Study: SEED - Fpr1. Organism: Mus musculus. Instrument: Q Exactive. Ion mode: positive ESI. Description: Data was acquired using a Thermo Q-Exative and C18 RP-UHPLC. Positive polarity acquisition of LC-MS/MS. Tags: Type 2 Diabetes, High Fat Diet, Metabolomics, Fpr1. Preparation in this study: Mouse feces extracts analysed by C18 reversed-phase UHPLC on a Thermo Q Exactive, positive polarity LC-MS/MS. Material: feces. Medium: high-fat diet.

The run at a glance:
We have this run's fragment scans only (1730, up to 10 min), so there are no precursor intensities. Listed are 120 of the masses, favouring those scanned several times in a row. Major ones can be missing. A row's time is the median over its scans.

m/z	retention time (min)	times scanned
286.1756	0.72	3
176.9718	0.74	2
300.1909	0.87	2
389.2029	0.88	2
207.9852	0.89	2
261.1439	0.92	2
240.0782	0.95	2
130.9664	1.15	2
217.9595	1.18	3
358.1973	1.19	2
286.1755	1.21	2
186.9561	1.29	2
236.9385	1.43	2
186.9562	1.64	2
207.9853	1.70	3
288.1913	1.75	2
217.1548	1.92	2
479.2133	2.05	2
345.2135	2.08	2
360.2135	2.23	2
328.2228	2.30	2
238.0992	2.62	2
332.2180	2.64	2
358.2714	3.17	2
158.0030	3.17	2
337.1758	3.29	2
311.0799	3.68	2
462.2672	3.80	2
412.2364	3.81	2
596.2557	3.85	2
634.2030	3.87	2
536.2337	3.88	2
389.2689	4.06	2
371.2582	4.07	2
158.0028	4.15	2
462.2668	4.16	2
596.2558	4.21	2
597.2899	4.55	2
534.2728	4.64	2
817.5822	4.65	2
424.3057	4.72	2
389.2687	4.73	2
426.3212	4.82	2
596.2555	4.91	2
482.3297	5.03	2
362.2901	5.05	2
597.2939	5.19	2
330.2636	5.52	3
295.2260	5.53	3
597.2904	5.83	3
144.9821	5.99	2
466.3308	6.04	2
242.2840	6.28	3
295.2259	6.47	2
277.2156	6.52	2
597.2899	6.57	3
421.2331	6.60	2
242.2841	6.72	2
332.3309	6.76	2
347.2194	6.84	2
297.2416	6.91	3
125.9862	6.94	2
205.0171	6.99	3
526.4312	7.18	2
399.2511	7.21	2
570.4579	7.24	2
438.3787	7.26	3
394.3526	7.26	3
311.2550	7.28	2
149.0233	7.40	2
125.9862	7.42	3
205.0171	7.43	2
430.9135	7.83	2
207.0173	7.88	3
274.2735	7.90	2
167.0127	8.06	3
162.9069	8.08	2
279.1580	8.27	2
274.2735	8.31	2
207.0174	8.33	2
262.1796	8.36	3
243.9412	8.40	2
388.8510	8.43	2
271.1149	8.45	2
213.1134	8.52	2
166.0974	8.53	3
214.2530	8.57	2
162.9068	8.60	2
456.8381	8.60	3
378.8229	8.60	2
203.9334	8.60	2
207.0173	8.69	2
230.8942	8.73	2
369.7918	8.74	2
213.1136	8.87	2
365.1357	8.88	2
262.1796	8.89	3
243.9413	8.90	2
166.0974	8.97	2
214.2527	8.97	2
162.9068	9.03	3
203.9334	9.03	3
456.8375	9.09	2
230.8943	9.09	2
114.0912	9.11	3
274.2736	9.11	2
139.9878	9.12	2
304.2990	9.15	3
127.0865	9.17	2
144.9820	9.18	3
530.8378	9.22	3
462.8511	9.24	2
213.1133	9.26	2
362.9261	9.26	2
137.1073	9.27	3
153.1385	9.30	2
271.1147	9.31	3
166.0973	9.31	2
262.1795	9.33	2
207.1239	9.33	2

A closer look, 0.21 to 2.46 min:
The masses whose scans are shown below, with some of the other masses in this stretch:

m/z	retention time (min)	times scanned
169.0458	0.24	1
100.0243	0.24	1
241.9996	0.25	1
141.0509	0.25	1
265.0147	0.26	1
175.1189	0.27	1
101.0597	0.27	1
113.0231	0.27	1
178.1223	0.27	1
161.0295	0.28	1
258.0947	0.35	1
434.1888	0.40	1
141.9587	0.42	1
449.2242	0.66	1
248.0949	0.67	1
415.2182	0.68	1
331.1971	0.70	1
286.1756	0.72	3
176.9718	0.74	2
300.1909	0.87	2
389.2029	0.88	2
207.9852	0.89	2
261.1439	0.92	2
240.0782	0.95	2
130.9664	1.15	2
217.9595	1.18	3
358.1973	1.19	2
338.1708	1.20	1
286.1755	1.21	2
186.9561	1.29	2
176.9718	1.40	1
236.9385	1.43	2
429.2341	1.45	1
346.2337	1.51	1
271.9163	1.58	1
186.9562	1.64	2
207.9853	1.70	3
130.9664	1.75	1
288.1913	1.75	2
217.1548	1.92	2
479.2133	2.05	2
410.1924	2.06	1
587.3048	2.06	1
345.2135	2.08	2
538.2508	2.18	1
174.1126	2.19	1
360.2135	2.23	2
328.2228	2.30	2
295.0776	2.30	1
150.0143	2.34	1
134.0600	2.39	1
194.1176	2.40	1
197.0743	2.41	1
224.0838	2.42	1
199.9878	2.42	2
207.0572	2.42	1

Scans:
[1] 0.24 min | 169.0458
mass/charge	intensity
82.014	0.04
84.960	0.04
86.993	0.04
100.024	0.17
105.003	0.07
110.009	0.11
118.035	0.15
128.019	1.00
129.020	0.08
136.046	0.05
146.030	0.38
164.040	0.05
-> Likely magnesium adduct ion: MgC5H9N2O3+. A better scan would help confirm this. (p = 0.91)

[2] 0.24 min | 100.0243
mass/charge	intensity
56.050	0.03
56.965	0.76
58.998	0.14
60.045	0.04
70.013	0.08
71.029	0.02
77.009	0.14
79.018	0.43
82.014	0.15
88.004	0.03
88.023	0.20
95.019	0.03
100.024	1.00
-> Mass differences fit H2O to 82.014, CH2O to 70.013.

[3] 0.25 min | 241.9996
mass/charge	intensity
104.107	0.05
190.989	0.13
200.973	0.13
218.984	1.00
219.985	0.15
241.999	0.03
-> Reads as inorganic or metal-containing ion. (p = 0.80)

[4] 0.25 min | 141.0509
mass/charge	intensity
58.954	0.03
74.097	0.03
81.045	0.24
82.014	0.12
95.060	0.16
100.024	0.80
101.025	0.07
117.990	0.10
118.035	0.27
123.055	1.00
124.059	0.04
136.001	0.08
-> Likely magnesium adduct ion: MgC4H9N2O2+. A better scan would help confirm this. (p = 0.75)

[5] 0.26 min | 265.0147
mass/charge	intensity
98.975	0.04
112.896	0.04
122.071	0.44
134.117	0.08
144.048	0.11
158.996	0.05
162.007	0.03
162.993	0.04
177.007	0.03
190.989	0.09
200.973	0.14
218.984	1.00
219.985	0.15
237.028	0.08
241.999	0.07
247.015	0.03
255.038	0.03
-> Reads as inorganic or metal-containing ion. A better scan would help confirm this. (p = 0.70)

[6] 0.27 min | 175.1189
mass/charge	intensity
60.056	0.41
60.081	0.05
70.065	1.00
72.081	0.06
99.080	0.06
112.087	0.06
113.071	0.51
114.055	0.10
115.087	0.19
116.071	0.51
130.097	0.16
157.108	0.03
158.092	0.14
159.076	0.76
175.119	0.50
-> [M+H]+ of C6H14N4O2, probably Arginine, NC(N)=NCCCC(N)C(=O)O. (p = 0.88). Likely class: Carboxylic acids and derivatives.
Peak assignments: 175.119 precursor; 158.092 C6H12N3O2+ (NH3 lost); 130.097 C5H12N3O+ (CH3NO lost); 116.071 C5H10NO2+ from *CCCC(N)C(=O)O; 115.087 C5H11N2O+ (CH4N2O lost); 114.055 C5H8NO2+ (CH7N3 lost); 113.071 C5H9N2O+ (CH6N2O lost); 112.087 C5H10N3+ (CH5NO2 lost); 72.081 C4H10N+ (C2H5N3O2 lost); 70.065 C4H8N+ (C2H7N3O2 lost); 60.081 C3H10N+ (C3H5N3O2 lost)
Ranked candidates for C6H14N4O2 [M+H]+: Arginine, NC(N)=NCCCC(N)C(=O)O (0.88); something else (0.12)

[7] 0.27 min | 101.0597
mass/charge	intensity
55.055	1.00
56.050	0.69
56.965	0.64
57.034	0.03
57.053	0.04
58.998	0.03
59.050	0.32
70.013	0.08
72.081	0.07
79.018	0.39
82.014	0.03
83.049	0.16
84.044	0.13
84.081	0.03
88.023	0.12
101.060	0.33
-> Ion C5H9O2+, likely [M+H]+ of C5H8O2; structure open.

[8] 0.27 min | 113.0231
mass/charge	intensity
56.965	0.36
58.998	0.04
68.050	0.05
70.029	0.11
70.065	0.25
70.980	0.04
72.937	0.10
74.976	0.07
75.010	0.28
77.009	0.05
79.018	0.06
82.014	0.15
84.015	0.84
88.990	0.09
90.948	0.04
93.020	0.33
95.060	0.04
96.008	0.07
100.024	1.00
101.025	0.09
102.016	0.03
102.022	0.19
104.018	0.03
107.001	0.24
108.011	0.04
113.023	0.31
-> Small ions: 79.018 C5H3O+.

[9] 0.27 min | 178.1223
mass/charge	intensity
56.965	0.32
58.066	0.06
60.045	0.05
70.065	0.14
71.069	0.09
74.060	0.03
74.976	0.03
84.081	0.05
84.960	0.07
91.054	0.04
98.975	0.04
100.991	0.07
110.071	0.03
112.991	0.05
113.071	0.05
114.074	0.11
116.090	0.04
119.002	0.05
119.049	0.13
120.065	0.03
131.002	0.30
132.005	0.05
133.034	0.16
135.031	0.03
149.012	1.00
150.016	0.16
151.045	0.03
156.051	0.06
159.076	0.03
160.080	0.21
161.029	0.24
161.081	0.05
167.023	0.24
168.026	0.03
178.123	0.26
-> Best ion formula, uncertain: C11H16NO+. A better scan would help confirm this. Much of the strong signal is not assigned to this ion.

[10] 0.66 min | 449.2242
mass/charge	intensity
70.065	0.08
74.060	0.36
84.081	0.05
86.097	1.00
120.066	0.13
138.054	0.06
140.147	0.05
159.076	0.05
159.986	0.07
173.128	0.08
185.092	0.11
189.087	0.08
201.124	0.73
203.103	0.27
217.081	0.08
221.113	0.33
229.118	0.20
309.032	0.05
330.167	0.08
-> Ion C18H33N4O9+, likely [M+H]+ of C18H32N4O9; structure open. A better scan would help confirm this. (p = 0.74).
Peak assignments: 229.118 C10H17N2O4+; 221.113 C8H17N2O5+; 217.081 C8H13N2O5+; 203.103 C8H15N2O4+; 201.124 C9H17N2O3+; 189.087 C7H13N2O4+; 185.092 C8H13N2O3+; 173.128 C8H17N2O2+; 159.076 C6H11N2O3+; 120.066 C4H10NO3+; 86.097 C5H12N+; 84.081 C5H10N+; 74.060 C3H8NO+; 70.065 C4H8N+

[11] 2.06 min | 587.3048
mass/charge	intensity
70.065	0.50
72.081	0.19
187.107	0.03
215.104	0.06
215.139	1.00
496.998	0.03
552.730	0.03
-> Best ion formula, uncertain: C25H43N6O10+. Another ion of the same compound would help confirm this. (p = 0.63).
Peak assignments: 215.139 C10H19N2O3+; 215.104 C10H11N6+; 72.081 C4H10N+; 70.065 C4H8N+

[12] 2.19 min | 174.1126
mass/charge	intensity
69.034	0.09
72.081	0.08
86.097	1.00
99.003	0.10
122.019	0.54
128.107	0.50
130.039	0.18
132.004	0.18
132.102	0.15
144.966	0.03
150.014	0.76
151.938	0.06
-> Ion C8H16NO3+, likely [M+H]+ of C8H15NO3; structure open. Much of the strong signal is not assigned to this ion.

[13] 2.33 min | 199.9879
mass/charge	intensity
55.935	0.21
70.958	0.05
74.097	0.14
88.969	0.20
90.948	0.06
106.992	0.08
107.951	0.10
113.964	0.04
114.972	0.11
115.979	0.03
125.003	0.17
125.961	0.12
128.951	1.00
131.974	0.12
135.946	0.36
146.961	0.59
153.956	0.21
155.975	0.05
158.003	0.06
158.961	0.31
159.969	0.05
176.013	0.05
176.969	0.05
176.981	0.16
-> Reads as inorganic or metal-containing ion. (p = 0.80)

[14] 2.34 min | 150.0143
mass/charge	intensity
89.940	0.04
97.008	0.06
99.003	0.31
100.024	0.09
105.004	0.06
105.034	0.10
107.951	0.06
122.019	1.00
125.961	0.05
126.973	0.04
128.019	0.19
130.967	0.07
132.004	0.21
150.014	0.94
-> Mass differences fit H2O to 132.004, CO to 122.019.

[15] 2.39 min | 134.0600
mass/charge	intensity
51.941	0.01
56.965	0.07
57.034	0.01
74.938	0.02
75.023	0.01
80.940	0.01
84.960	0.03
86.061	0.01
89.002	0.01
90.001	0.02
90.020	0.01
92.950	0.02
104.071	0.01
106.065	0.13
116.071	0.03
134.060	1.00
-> Ion C8H8NO+, likely [M+H]+ of C8H7NO; structure open.

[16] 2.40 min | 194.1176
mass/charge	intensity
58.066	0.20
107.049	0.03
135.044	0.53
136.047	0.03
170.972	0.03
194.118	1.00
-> Tentatively (4-carboxyphenyl)methyl-trimethylazanium, C[N+](C)(C)Cc1ccc(C(=O)O)cc1 (C11H16NO2, [M]+). (p = 0.57).
Peak assignments: 194.118 precursor; 135.044 C8H7O2+ (C3H9N lost); 107.049 C7H7O+ (C4H9NO lost); 58.066 C3H8N+ (C8H8O2 lost)
Ranked candidates for C11H16NO2 [M]+: (4-carboxyphenyl)methyl-trimethylazanium, C[N+](C)(C)Cc1ccc(C(=O)O)cc1 (0.57); (3-carboxyphenyl)methyl-trimethylazanium, C[N+](C)(C)Cc1cccc(C(=O)O)c1 (0.06); something else (0.37)

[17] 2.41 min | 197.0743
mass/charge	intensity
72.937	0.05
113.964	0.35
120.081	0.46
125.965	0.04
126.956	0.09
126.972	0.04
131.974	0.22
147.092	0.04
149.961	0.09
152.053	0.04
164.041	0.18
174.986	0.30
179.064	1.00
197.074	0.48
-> Mass differences fit H2O to 179.064. Small ions: 120.081 C8H10N+.

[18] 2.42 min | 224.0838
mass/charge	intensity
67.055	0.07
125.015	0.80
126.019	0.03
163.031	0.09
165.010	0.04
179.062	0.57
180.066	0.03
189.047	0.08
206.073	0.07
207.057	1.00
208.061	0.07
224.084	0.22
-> Tentative: Norketamine (C12H14ClNO, [M+H]+), NC1(c2ccccc2Cl)CCCCC1=O, or a close isomer. Belongs to Benzenoids / Benzene and substituted derivatives.
Peak assignments: 224.084 precursor; 207.057 C12H12ClO+ (NH3 lost); 206.073 C12H13ClN+ (H2O lost); 189.047 C12H10Cl+ (H2O + NH3 lost); 179.062 C11H12Cl+ (CH3NO lost); 165.010 C9H6ClO+ (C3H9N lost); 163.031 C10H8Cl+ (C2H7NO lost); 125.015 C7H6Cl+ (C5H9NO lost); 67.055 C5H7+ (C7H8ClNO lost)

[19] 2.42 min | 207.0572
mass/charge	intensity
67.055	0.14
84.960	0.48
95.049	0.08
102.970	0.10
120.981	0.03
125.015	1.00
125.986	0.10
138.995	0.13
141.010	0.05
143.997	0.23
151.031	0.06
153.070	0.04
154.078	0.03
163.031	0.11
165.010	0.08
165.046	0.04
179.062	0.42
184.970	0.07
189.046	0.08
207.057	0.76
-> Appears at about the same time as scan 18, and together they fit one molecule, C12H14ClNO, as [M+H]+ there and [M+H-NH3]+ here. So this ion is probably C12H12ClO+.
Peak assignments: 207.057 precursor; 189.046 C12H10Cl+ (H2O lost); 179.062 C11H12Cl+ (CO lost); 165.010 C9H6ClO+ (C3H6 lost); 163.031 C10H8Cl+ (C2H4O lost); 151.031 C9H8Cl+ (C3H4O lost); 141.010 C7H6ClO+ (C5H6 lost); 138.995 C7H4ClO+ (C5H8 lost); 125.986 C6H3ClO+•; 125.015 C7H6Cl+ (C5H6O lost); 95.049 C6H7O+ (C6H5Cl lost); 67.055 C5H7+ (C7H5ClO lost)
Ranked candidates: 2-(2-chlorophenyl)-2-hydroxycyclohexan-1-one, O=C1CCCCC1(O)c1ccccc1Cl as [M+H-H2O]+ (0.20); 2-(4-chlorophenyl)cyclohex-2-en-1-one, O=C1CCCC=C1c1ccc(Cl)cc1 as [M+H]+ (0.04); 2-[(2-chlorophenyl)methylidene]cyclopentan-1-one, O=C1CCCC1=Cc1ccccc1Cl as [M+H]+ (0.03); something else (0.73)

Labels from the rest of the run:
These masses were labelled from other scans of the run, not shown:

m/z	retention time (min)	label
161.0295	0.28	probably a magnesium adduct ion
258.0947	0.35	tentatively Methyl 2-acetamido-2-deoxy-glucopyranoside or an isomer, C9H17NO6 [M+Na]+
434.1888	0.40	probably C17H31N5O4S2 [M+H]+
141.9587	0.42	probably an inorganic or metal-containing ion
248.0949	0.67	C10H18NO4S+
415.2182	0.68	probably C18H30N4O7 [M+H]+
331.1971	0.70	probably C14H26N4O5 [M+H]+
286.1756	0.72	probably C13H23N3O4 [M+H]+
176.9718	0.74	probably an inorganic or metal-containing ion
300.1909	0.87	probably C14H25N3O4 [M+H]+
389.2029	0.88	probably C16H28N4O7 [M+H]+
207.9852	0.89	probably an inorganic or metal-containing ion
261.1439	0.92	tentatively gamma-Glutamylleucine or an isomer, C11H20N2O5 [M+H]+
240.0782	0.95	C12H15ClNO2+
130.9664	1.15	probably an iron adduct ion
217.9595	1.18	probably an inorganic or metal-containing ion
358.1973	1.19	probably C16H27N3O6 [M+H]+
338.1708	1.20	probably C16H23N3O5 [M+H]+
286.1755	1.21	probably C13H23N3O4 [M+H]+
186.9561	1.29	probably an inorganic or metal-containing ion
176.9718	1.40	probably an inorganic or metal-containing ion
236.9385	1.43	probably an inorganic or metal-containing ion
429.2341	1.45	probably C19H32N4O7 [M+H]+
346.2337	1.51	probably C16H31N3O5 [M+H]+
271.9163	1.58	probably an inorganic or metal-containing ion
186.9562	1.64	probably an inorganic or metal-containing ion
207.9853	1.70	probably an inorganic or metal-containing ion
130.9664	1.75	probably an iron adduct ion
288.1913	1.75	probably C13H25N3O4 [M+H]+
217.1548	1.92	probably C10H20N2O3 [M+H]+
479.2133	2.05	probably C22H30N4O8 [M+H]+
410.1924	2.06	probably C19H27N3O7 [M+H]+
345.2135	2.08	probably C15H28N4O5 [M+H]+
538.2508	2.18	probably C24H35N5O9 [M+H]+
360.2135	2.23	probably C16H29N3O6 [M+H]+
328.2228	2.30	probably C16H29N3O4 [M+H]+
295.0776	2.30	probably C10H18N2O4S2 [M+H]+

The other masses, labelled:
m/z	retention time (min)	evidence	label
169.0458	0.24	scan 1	probably a magnesium adduct ion
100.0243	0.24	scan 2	not assigned
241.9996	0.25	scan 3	probably an inorganic or metal-containing ion
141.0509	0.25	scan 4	probably a magnesium adduct ion
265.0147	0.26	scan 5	probably an inorganic or metal-containing ion
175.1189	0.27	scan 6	likely Arginine, C6H14N4O2 [M+H]+
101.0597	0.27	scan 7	probably C5H8O2 [M+H]+
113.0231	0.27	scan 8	not assigned
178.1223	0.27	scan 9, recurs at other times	tentatively C11H16NO+ (the spectrum may be mixed) (perhaps background, or a peak's tail)
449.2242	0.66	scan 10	probably C18H32N4O9 [M+H]+
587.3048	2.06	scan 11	tentatively C25H43N6O10+
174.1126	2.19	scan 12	probably C8H15NO3 [M+H]+ (the spectrum may be mixed)
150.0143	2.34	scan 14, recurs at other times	not assigned (perhaps background, or a peak's tail)
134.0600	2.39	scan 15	probably C8H7NO [M+H]+
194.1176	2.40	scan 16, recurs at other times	tentatively (4-carboxyphenyl)methyl-trimethylazanium, C11H16NO2 [M]+, usually a lab contaminant (perhaps background, or a peak's tail)
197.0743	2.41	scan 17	not assigned
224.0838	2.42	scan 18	tentatively Norketamine or an isomer, C12H14ClNO [M+H]+
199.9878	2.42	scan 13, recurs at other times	probably an inorganic or metal-containing ion (perhaps background, or a peak's tail)
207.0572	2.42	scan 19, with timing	probably [M+H-NH3]+ of the molecule that gives 224.0838 (tentatively Norketamine or an isomer)

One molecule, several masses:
- At 2.42 min, 2 masses probably come from one molecule, tentatively Norketamine or an isomer (C12H14ClNO): 224.0838 [M+H]+ and 207.0572 [M+H-NH3]+.